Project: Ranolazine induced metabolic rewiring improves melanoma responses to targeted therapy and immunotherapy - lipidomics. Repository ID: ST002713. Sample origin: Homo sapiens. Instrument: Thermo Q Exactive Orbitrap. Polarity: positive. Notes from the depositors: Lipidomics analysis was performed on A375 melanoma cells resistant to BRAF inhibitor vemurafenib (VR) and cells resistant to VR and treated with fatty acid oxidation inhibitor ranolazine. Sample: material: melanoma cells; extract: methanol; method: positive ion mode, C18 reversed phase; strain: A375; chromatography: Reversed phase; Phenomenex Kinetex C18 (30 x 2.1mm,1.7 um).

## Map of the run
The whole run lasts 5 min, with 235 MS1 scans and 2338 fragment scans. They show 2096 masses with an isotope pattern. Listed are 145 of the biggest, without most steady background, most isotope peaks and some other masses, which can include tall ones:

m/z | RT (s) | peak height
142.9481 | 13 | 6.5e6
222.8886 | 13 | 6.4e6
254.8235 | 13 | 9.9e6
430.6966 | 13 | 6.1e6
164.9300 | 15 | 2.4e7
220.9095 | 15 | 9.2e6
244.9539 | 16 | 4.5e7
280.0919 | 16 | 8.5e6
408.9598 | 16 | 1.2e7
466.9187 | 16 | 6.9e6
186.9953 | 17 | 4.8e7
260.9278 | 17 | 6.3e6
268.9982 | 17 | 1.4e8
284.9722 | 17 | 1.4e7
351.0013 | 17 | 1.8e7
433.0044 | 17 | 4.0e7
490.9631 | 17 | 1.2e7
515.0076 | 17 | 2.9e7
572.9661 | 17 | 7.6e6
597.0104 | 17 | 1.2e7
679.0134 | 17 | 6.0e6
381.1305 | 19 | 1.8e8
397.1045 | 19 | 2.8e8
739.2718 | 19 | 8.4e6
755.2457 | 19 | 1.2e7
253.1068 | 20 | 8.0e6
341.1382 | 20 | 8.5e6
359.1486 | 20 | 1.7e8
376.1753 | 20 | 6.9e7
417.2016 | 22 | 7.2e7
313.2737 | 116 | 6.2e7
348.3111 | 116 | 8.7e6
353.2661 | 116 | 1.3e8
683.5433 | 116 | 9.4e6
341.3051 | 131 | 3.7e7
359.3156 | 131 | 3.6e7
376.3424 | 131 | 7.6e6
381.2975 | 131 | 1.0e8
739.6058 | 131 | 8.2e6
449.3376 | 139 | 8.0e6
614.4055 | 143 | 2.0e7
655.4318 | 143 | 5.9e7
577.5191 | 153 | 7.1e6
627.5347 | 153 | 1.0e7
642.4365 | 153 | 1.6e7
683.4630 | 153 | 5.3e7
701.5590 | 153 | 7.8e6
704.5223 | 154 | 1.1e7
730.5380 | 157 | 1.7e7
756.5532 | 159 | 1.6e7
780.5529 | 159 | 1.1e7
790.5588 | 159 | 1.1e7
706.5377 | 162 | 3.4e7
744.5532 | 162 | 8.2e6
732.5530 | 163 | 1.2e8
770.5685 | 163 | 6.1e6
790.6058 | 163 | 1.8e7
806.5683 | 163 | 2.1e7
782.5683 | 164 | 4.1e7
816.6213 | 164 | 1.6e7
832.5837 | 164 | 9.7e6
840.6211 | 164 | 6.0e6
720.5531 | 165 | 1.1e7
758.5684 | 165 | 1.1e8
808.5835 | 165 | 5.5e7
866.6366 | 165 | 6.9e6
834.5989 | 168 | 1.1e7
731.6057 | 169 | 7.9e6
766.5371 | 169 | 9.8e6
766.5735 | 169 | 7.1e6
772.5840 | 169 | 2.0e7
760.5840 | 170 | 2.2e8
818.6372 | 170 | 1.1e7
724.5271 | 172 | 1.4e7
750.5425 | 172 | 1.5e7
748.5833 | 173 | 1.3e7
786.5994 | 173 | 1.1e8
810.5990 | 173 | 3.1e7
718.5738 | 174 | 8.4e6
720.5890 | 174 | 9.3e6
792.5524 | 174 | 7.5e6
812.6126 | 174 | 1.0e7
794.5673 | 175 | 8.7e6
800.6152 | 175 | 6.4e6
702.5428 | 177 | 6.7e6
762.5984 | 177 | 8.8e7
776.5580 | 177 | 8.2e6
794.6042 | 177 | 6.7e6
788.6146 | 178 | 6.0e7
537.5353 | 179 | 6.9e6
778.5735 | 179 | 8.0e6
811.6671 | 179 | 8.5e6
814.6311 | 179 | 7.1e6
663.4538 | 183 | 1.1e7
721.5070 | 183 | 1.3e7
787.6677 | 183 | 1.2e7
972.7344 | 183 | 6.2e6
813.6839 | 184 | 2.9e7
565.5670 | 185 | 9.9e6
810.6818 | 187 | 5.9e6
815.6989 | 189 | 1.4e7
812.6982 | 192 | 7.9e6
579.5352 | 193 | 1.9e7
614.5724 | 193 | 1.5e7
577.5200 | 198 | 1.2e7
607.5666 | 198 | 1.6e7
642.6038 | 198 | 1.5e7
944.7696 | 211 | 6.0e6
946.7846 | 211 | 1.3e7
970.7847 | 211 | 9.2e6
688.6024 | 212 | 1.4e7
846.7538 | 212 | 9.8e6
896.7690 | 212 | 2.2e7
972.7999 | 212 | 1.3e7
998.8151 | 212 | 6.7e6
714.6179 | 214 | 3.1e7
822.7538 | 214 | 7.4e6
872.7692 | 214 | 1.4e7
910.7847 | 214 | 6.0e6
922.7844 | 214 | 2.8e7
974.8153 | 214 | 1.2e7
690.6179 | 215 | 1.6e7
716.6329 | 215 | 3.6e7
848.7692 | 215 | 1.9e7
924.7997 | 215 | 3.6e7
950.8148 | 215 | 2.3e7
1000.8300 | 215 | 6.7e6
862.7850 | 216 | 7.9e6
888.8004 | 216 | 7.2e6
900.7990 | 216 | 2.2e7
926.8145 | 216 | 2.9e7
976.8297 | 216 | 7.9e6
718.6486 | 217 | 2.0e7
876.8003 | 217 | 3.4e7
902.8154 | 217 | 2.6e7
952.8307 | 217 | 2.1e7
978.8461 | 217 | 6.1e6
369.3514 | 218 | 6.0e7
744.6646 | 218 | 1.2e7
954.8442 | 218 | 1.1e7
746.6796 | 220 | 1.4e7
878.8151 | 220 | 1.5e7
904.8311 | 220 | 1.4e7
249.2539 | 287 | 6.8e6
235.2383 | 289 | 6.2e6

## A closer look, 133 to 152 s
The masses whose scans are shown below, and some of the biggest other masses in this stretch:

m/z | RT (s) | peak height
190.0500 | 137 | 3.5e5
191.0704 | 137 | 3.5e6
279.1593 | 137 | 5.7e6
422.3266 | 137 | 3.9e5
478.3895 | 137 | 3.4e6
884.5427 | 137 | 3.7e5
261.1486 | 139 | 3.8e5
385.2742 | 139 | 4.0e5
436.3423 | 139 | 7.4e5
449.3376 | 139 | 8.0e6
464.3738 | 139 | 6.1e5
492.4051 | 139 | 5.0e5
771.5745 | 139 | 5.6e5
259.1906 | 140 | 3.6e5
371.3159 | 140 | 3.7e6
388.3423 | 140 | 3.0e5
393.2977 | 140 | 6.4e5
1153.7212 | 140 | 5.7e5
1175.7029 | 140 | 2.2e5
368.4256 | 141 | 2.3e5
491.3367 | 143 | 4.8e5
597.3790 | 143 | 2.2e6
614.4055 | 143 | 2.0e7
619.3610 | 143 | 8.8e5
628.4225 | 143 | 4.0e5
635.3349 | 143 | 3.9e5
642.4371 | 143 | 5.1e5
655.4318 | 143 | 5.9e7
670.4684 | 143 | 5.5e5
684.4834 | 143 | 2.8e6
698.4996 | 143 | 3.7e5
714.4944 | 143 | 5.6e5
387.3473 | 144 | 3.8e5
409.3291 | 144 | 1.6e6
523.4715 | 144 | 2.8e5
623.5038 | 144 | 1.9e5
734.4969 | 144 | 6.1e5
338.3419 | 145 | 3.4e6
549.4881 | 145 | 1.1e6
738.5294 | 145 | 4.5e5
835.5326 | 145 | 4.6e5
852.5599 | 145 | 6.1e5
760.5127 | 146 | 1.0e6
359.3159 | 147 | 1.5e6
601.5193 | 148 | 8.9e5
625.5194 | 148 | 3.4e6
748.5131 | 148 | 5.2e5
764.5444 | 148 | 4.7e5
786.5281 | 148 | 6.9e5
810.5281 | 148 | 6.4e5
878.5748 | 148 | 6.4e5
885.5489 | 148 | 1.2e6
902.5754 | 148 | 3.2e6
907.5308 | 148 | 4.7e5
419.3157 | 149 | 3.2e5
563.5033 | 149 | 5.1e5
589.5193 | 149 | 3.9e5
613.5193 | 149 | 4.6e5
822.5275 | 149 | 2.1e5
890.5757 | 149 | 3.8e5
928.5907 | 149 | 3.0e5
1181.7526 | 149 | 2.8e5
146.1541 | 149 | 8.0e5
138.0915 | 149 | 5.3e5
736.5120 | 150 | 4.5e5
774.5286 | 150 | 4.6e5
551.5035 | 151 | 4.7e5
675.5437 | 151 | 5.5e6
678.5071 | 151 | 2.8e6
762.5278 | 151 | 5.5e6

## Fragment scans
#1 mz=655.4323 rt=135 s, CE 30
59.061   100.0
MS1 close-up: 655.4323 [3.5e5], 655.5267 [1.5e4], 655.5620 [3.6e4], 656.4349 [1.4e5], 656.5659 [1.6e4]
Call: Tentative composition C34H65NaO8P+. Another ion of the same compound would help confirm this. Some main peaks are unassigned, so the spectrum may be mixed.

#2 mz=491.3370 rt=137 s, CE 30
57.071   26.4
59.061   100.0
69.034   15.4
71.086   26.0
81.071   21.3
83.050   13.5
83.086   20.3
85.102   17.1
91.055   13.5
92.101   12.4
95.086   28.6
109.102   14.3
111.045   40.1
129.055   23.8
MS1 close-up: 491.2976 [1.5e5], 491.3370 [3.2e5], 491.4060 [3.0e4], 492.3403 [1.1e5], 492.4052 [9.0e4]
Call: Fragments with one fitting formula: 111.045 C6H7O2+, 109.102 C8H13+, 95.086 C7H11+, 91.055 C7H7+, 85.102 C6H13+, 83.086 C6H11+, 83.050 C5H7O+, 81.071 C6H9+, 71.086 C5H11+, 69.034 C4H5O+, 59.061 C2H7N2+, 57.071 C4H9+.

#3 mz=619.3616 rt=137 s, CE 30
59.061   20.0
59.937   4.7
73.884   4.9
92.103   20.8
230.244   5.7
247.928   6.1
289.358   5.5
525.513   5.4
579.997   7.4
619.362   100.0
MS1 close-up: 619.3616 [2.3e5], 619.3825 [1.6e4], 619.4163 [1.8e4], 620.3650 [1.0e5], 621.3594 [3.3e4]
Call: Tentative composition C36H52NaO7+. Another ion of the same compound would help confirm this.

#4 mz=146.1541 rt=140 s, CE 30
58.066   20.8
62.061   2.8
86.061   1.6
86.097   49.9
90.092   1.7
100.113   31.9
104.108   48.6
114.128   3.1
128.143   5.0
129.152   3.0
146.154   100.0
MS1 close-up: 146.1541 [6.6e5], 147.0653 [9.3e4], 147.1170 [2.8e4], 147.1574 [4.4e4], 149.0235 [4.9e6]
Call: Likely formula C8H19NO ([M+H]+, ion C8H20NO+).
Structure candidates for C8H19NO [M+H]+, most likely first:
N-ethyl-N-propylpropan-1-amine oxide, CCC[N+]([O-])(CC)CCC, p=0.31
CCCC[N+](C)([O-])CCC (in silico), p=0.06
none of these, p=0.63
Assigned peaks:
m/z 58.066 C3H8N+ loss of C5H12O
m/z 62.061 C2H8NO+ loss of C6H12
m/z 86.097 C5H12N+ loss of C3H8O
m/z 100.113 C6H14N+ loss of C2H6O
m/z 104.108 C5H14NO+ loss of C3H6
m/z 114.128 C7H16N+ loss of CH4O
m/z 128.143 C8H18N+ loss of H2O
m/z 146.154 precursor

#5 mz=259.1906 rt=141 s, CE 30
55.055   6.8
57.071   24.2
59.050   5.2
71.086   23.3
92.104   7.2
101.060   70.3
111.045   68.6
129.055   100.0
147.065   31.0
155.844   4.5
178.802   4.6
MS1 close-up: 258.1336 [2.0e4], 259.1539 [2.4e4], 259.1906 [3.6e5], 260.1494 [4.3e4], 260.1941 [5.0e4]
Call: [M+H]+ of C14H26O4; probably Mono(2-ethylhexyl) adipate, CCCCC(CC)COC(=O)CCCCC(=O)O or a near isomer. Class: Fatty Acyls.
Structure candidates for C14H26O4 [M+H]+, most likely first:
Mono(2-ethylhexyl) adipate, CCCCC(CC)COC(=O)CCCCC(=O)O, p=0.40
Diisobutyl adipate, CC(C)COC(=O)CCCCC(=O)OCC(C)C, p=0.04
none of these, p=0.56
Assigned peaks:
m/z 55.055 C4H7+
m/z 57.071 C4H9+
m/z 59.050 C3H7O+
m/z 71.086 C5H11+
m/z 101.060 C5H9O2+
m/z 111.045 C6H7O2+
m/z 129.055 C6H9O3+

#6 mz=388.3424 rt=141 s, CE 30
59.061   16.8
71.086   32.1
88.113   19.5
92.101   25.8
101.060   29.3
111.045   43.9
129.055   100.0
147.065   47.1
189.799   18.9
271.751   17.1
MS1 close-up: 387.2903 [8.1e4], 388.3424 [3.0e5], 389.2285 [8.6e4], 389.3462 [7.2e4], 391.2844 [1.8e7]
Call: [M+NH4]+ of C22H42O4, probably Di(2-ethylhexyl) adipate, CCCCC(CC)COC(=O)CCCCC(=O)OCC(CC)CCCC.
Structure candidates for C22H42O4 [M+NH4]+, most likely first:
Di(2-ethylhexyl) adipate, CCCCC(CC)COC(=O)CCCCC(=O)OCC(CC)CCCC, p=0.89
none of these, p=0.11
Assigned peaks:
m/z 71.086 C5H11+
m/z 101.060 C5H9O2+
m/z 111.045 C6H7O2+
m/z 129.055 C6H9O3+

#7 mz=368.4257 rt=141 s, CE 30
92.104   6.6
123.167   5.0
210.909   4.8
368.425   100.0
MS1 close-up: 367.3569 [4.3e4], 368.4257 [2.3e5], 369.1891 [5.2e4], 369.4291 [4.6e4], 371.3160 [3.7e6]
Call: Tentative composition C25H54N+.

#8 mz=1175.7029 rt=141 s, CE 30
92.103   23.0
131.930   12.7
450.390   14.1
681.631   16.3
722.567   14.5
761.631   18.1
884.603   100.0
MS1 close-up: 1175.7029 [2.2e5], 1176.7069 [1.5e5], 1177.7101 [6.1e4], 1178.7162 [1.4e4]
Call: Tentatively GM3 d18:1/16:0, CCCCCCCCCCCCCC=CC(O)C(COC1OC(CO)C(OC2OC(CO)C(O)C(OC3(C(=O)O)CC(O)C(NC(C)=O)C(C(O)C(O)CO)O3)C2O)C(O)C1O)NC(=O)CCCCCCCCCCCCCCC or a related isomer (C57H104N2O21, [M+Na]+). Another ion of the same compound would help confirm this.
Assigned peaks:
m/z 450.390 C32H50O+•

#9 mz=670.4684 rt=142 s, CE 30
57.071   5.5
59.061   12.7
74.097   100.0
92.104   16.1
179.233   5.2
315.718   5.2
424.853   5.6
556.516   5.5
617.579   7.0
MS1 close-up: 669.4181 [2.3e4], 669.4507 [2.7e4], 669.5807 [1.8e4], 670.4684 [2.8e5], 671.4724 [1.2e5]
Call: Fragments with one fitting formula: 74.097 C4H12N+, 59.061 C2H7N2+, 57.071 C4H9+.

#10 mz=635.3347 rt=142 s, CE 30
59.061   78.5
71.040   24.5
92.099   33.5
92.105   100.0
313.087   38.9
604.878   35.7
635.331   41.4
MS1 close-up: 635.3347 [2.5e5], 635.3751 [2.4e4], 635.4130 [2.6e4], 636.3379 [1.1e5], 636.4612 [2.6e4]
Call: Elutes with scan 3, and together they fit one molecule, C36H52O7, as [M+Na]+ there and [M+K]+ here. The ion is then C36H52KO7+.

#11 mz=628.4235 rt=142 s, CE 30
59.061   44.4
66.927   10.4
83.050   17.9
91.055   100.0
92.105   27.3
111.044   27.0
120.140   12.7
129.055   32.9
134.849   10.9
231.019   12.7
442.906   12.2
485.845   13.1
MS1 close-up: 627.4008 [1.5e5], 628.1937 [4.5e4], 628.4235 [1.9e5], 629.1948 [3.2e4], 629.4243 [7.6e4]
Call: Fragments with one fitting formula: 91.055 C7H7+, 83.050 C5H7O+, 59.061 C2H7N2+.

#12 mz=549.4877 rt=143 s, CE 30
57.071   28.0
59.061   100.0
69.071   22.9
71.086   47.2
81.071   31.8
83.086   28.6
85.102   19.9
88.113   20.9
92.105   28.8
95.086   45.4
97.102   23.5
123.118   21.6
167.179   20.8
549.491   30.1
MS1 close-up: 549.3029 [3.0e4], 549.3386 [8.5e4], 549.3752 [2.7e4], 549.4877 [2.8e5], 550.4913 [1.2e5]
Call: Tentative composition C35H65O4+. This spectrum alone may not be enough to confirm it.

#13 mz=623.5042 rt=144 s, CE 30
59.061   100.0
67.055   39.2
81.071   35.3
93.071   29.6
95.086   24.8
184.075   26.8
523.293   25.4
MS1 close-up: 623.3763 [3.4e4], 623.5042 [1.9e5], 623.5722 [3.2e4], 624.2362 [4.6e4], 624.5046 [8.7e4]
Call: Tentative composition C41H67O4+.
Assigned peaks:
m/z 67.055 C5H7+
m/z 81.071 C6H9+
m/z 93.071 C7H9+
m/z 95.086 C7H11+

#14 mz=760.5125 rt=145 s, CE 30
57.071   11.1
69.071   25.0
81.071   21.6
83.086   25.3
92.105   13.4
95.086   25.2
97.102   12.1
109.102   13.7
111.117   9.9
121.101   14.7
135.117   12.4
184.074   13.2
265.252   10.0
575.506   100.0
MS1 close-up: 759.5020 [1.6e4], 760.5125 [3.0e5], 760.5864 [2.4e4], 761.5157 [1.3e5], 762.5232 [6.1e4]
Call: Tentative composition C38H76NNaO10P+. Another ion of the same compound would help confirm this.
Assigned peaks:
m/z 57.071 C4H9+
m/z 69.071 C5H9+
m/z 81.071 C6H9+
m/z 83.086 C6H11+
m/z 95.086 C7H11+
m/z 97.102 C7H13+
m/z 109.102 C8H13+
m/z 111.117 C8H15+
m/z 121.101 C9H13+
m/z 135.117 C10H15+
m/z 265.252 C16H34NaO+

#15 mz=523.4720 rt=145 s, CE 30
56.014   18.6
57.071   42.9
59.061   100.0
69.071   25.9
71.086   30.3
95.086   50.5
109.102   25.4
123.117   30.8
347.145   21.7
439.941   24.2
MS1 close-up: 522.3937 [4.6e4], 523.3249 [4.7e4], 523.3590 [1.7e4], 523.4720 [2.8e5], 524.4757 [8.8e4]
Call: Tentative composition C33H63O4+. This scan alone may not settle the call.
Assigned peaks:
m/z 57.071 C4H9+
m/z 69.071 C5H9+
m/z 71.086 C5H11+
m/z 95.086 C7H11+
m/z 109.102 C8H13+
m/z 123.117 C9H15+

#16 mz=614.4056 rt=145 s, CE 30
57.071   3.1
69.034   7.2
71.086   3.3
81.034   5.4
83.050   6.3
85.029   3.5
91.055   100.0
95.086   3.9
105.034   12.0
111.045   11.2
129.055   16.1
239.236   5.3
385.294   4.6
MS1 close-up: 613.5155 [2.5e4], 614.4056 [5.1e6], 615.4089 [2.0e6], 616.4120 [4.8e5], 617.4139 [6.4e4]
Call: Comes out with scan 3, and the two masses fit one molecule, C36H52O7, as [M+Na]+ there and [M+NH4]+ here. So this ion is probably C36H56NO7+.
Assigned peaks:
m/z 69.034 C4H5O+
m/z 81.034 C5H5O+
m/z 83.050 C5H7O+
m/z 91.055 C7H7+
m/z 105.034 C7H5O+
m/z 111.045 C6H7O2+
m/z 129.055 C6H9O3+

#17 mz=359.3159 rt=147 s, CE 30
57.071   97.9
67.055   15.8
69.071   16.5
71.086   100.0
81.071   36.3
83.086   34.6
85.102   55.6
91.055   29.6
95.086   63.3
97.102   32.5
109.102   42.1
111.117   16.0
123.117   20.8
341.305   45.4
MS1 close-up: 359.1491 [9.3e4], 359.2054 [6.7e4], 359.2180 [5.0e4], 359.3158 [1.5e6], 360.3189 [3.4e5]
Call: MG 18:0, C21H42O4, [M+H]+ (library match). The spectrum gives chain length, not branching or attachment site.
Assigned peaks:
m/z 57.071 C4H9+
m/z 67.055 C5H7+
m/z 69.071 C5H9+
m/z 71.086 C5H11+
m/z 81.071 C6H9+
m/z 83.086 C6H11+
m/z 85.102 C6H13+
m/z 95.086 C7H11+
m/z 97.102 C7H13+
m/z 109.102 C8H13+
m/z 111.117 C8H15+
m/z 123.117 C9H15+

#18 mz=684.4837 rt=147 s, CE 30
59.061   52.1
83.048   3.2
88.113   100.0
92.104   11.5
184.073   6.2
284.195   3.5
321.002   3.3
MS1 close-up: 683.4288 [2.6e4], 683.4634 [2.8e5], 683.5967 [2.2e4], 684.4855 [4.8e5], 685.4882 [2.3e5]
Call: Fragments with one fitting formula: 88.113 C5H14N+, 59.061 C2H7N2+.

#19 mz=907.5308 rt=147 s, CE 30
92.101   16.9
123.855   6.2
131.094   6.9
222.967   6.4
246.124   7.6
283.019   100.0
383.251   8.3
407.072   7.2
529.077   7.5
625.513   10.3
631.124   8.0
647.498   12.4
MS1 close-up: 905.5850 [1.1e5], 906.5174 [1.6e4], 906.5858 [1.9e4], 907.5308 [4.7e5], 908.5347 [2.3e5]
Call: The ion is C47H81NaO13P+.

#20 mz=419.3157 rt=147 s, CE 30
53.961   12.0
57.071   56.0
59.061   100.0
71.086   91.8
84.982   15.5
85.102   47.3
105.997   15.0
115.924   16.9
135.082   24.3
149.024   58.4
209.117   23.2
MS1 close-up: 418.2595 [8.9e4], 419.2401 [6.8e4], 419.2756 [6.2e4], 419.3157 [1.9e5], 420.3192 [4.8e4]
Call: Likely formula C26H42O4 ([M+H]+, ion C26H43O4+). This scan alone may not settle the call.
Structure candidates for C26H42O4 [M+H]+, most likely first:
Diisononyl phthalate, CC(C)CCCCCCOC(=O)c1ccccc1C(=O)OCCCCCCC(C)C, p=0.11
Maxacalcitol, C=C1C(=CC=C2CCCC3(C)C2CCC3C(C)OCCC(C)(C)O)CC(O)CC1O, p=0.05
Octyl decyl phthalate, CCCCCCCCCCOC(=O)c1ccccc1C(=O)OCCCCCCCC, p=0.05
Bis(3,5,5-trimethylhexyl) phthalate, CC(CCOC(=O)c1ccccc1C(=O)OCCC(C)CC(C)(C)C)CC(C)(C)C, p=0.03
Dinonyl phthalate, CCCCCCCCCOC(=O)c1ccccc1C(=O)OCCCCCCCCC, p=0.03
none of these, p=0.73
Assigned peaks:
m/z 57.071 C4H9+
m/z 71.086 C5H11+
m/z 85.102 C6H13+
m/z 135.082 C9H11O+
m/z 149.024 C8H5O3+

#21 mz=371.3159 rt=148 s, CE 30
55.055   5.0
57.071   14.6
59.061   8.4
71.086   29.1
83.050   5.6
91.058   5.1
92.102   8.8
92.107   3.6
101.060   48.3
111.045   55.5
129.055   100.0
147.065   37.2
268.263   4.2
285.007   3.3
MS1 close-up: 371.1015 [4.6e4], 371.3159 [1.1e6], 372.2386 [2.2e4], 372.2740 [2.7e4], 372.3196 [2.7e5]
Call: Elutes with scan 6, and the two masses fit one molecule, C22H42O4, as [M+NH4]+ there and [M+H]+ here. Neutral formula C22H42O4 ([M+H]+); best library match Di(2-ethylhexyl) adipate, SMILES O(CC(CC)CCCC)C(=O)CCCCC(=O)OCC(CC)CCCC. Stereochemistry is not determined.
Assigned peaks:
m/z 55.055 C4H7+
m/z 57.071 C4H9+ (piece *CCCC)
m/z 71.086 C5H11+
m/z 83.050 C5H7O+
m/z 101.060 C5H9O2+
m/z 111.045 C6H7O2+
m/z 129.055 C6H9O3+
m/z 147.065 C6H11O4+

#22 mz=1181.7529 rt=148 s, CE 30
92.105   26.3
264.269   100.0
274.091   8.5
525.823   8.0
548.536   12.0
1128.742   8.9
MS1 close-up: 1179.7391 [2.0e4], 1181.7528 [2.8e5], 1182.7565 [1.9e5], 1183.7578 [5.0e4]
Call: Tentative composition C59H109N2O21+. This scan alone may not settle the call.

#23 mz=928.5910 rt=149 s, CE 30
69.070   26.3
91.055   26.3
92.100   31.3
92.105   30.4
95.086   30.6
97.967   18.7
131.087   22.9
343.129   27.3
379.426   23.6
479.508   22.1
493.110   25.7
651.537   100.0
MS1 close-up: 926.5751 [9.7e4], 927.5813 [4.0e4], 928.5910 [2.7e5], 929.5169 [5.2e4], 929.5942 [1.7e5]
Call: Tentative composition C49H87NO13P+.
Assigned peaks:
m/z 69.070 C5H9+
m/z 91.055 C7H7+
m/z 95.086 C7H11+
m/z 131.087 C10H11+
m/z 343.129 C15H21NO8+•

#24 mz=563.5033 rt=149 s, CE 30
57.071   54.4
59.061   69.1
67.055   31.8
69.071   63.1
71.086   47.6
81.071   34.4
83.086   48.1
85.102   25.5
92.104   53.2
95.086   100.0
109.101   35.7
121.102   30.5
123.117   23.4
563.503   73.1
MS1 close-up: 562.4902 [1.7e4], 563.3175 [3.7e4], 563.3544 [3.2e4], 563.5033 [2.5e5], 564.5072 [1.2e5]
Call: Fragments with one fitting formula: 123.117 C9H15+, 121.102 C9H13+, 109.101 C8H13+, 95.086 C7H11+, 85.102 C6H13+, 83.086 C6H11+, 81.071 C6H9+, 71.086 C5H11+, 69.071 C5H9+, 67.055 C5H7+, 59.061 C2H7N2+, 57.071 C4H9+.

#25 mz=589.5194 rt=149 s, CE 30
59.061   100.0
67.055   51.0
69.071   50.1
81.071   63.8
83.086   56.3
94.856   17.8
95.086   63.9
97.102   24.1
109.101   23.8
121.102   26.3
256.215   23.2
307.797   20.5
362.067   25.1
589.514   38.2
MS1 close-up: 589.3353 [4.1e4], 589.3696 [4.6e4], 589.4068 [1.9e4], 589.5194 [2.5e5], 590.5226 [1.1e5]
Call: Tentative composition C38H69O4+. This spectrum alone may not be enough to confirm it.
Assigned peaks:
m/z 67.055 C5H7+
m/z 69.071 C5H9+
m/z 81.071 C6H9+
m/z 83.086 C6H11+
m/z 95.086 C7H11+
m/z 97.102 C7H13+
m/z 109.101 C8H13+
m/z 121.102 C9H13+

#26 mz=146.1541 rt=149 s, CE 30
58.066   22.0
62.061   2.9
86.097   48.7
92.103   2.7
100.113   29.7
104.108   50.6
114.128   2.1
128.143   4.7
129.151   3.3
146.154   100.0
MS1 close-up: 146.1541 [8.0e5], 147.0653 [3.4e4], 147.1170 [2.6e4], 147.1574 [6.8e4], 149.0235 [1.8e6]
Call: Likely formula C8H19NO ([M+H]+, ion C8H20NO+).
Structure candidates for C8H19NO [M+H]+, most likely first:
N-ethyl-N-propylpropan-1-amine oxide, CCC[N+]([O-])(CC)CCC, p=0.31
CCCC[N+](C)([O-])CCC (in silico), p=0.06
none of these, p=0.63
Assigned peaks:
m/z 58.066 C3H8N+ loss of C5H12O
m/z 62.061 C2H8NO+ loss of C6H12
m/z 86.097 C5H12N+ loss of C3H8O
m/z 100.113 C6H14N+ loss of C2H6O
m/z 104.108 C5H14NO+ loss of C3H6
m/z 114.128 C7H16N+ loss of CH4O
m/z 128.143 C8H18N+ loss of H2O
m/z 146.154 precursor

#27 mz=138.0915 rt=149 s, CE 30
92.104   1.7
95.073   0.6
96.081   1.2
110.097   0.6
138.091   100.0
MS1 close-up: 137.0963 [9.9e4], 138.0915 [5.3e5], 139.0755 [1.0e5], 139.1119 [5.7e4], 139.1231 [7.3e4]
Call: The ion is C8H12NO+.
Assigned peaks:
m/z 96.081 C6H10N+ loss of C2H2O
m/z 110.097 C7H12N+ loss of CO
m/z 138.091 precursor

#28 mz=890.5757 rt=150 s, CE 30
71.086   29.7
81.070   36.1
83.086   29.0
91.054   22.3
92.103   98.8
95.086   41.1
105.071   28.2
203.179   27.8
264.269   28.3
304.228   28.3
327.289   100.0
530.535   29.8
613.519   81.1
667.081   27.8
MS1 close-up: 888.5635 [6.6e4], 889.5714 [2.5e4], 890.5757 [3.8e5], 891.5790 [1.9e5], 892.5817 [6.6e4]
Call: Tentative composition C46H85NO13P+.

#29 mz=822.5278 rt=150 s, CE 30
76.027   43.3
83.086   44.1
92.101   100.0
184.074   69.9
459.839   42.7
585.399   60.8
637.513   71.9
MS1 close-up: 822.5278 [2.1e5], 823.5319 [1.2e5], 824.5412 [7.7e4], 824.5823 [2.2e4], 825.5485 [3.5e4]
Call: Tentative composition C45H77NO10P+. Class: Glycerophospholipids.
Assigned peaks:
m/z 83.086 C6H11+
m/z 184.074 C5H15NO4P+
m/z 585.399 C35H56NO4P+•

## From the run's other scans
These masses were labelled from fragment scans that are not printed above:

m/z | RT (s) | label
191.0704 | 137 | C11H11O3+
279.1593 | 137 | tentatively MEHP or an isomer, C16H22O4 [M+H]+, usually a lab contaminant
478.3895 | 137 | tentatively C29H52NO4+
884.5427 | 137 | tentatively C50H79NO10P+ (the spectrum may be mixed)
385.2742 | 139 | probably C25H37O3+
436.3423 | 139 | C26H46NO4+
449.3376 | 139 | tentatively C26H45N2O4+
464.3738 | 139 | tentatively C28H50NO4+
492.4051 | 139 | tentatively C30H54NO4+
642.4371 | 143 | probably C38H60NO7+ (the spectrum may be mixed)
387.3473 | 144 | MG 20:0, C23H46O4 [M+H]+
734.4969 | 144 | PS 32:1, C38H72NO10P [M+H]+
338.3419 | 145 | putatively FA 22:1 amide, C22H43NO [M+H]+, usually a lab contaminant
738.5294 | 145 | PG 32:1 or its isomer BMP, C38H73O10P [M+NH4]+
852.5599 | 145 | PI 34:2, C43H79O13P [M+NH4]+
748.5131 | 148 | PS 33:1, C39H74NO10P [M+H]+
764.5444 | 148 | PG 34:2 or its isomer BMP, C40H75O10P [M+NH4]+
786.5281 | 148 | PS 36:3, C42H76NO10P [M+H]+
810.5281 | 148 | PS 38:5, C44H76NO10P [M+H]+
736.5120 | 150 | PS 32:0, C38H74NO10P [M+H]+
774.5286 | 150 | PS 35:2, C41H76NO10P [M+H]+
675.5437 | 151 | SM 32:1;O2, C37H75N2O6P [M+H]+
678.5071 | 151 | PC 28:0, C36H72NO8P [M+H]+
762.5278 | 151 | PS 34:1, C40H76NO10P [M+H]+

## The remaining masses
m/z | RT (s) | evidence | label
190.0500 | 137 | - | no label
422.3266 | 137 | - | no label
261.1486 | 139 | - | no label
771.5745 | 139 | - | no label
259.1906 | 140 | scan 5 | likely Mono(2-ethylhexyl) adipate or an isomer, C14H26O4 [M+H]+, usually a lab contaminant
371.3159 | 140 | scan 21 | putatively Di(2-ethylhexyl) adipate, C22H42O4 [M+H]+, usually a lab contaminant
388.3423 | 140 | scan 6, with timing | probably [M+NH4]+ of the molecule that gives 371.3159 (putatively Di(2-ethylhexyl) adipate), usually a lab contaminant
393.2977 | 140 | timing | probably [M+Na]+ of the molecule that gives 371.3159 (putatively Di(2-ethylhexyl) adipate), usually a lab contaminant
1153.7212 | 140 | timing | probably [M+H]+ of the molecule that gives 1175.7029 (tentatively GM3 d18:1/16:0 or an isomer)
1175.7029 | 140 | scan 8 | tentatively GM3 d18:1/16:0 or an isomer, C57H104N2O21 [M+Na]+
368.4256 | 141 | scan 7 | tentatively C25H54N+
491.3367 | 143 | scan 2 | no label
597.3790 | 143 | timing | probably [M+H]+ of the molecule that gives 614.4055 (C36H52O7)
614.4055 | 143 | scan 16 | probably C36H52O7 [M+NH4]+
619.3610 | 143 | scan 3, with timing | probably [M+Na]+ of the molecule that gives 614.4055 (C36H52O7)
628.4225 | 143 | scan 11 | no label
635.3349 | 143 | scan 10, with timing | probably [M+K]+ of the molecule that gives 614.4055 (C36H52O7)
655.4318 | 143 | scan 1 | tentatively C34H65NaO8P+ (the spectrum may be mixed)
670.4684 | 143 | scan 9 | no label
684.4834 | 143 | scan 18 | no label
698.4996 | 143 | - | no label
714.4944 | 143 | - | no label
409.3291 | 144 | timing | probably [M+Na]+ of the molecule that gives 387.3473 (MG 20:0)
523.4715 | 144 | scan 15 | tentatively C33H63O4+
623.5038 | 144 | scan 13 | tentatively C41H67O4+
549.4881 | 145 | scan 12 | tentatively C35H65O4+
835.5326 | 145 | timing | probably [M+H]+ of the molecule that gives 852.5599 (PI 34:2)
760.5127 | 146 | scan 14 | tentatively C38H76NNaO10P+
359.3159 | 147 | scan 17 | putatively MG 18:0, C21H42O4 [M+H]+
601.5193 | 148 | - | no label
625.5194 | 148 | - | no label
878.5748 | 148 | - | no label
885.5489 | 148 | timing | probably [M+H]+ of the molecule that gives 907.5308 (C47H81O13P)
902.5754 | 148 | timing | probably [M+NH4]+ of the molecule that gives 907.5308 (C47H81O13P)
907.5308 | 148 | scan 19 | probably C47H81NaO13P+, which with 885.5489 and 902.5754 fits [M+Na]+ of C47H81O13P
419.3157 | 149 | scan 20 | probably C26H42O4 [M+H]+
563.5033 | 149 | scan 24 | no label
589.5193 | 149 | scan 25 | tentatively C38H69O4+
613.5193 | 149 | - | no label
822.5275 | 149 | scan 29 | tentatively C45H77NO10P+
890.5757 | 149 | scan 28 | tentatively C46H85NO13P+
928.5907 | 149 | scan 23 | tentatively C49H87NO13P+
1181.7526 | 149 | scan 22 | tentatively C59H109N2O21+
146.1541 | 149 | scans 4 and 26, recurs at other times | probably C8H19NO [M+H]+ (perhaps background, or a peak's tail)
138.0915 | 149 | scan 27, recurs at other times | C8H12NO+ (perhaps background, or a peak's tail)
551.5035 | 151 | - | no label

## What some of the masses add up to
- At 140 s, 3 masses probably come from one molecule, putatively Di(2-ethylhexyl) adipate (C22H42O4), usually a lab contaminant: 371.3159 [M+H]+, 393.2977 [M+Na]+ and 388.3423 [M+NH4]+.
- At 140 s, 2 masses probably come from one molecule, tentatively GM3 d18:1/16:0 or an isomer (C57H104N2O21): 1175.7029 [M+Na]+ and 1153.7212 [M+H]+.
- At 143 s, 4 masses probably come from one molecule, C36H52O7: 614.4055 [M+NH4]+, 597.3790 [M+H]+, 619.3610 [M+Na]+ and 635.3349 [M+K]+.
- At 144 s, 2 masses probably come from one molecule, MG 20:0 (C23H46O4): 387.3473 [M+H]+ and 409.3291 [M+Na]+.
- At 145 s, 2 masses probably come from one molecule, PI 34:2 (C43H79O13P): 852.5599 [M+NH4]+ and 835.5326 [M+H]+.
- At 148 s, 3 masses probably come from one molecule, C47H81O13P: 907.5308 [M+Na]+, 885.5489 [M+H]+ and 902.5754 [M+NH4]+.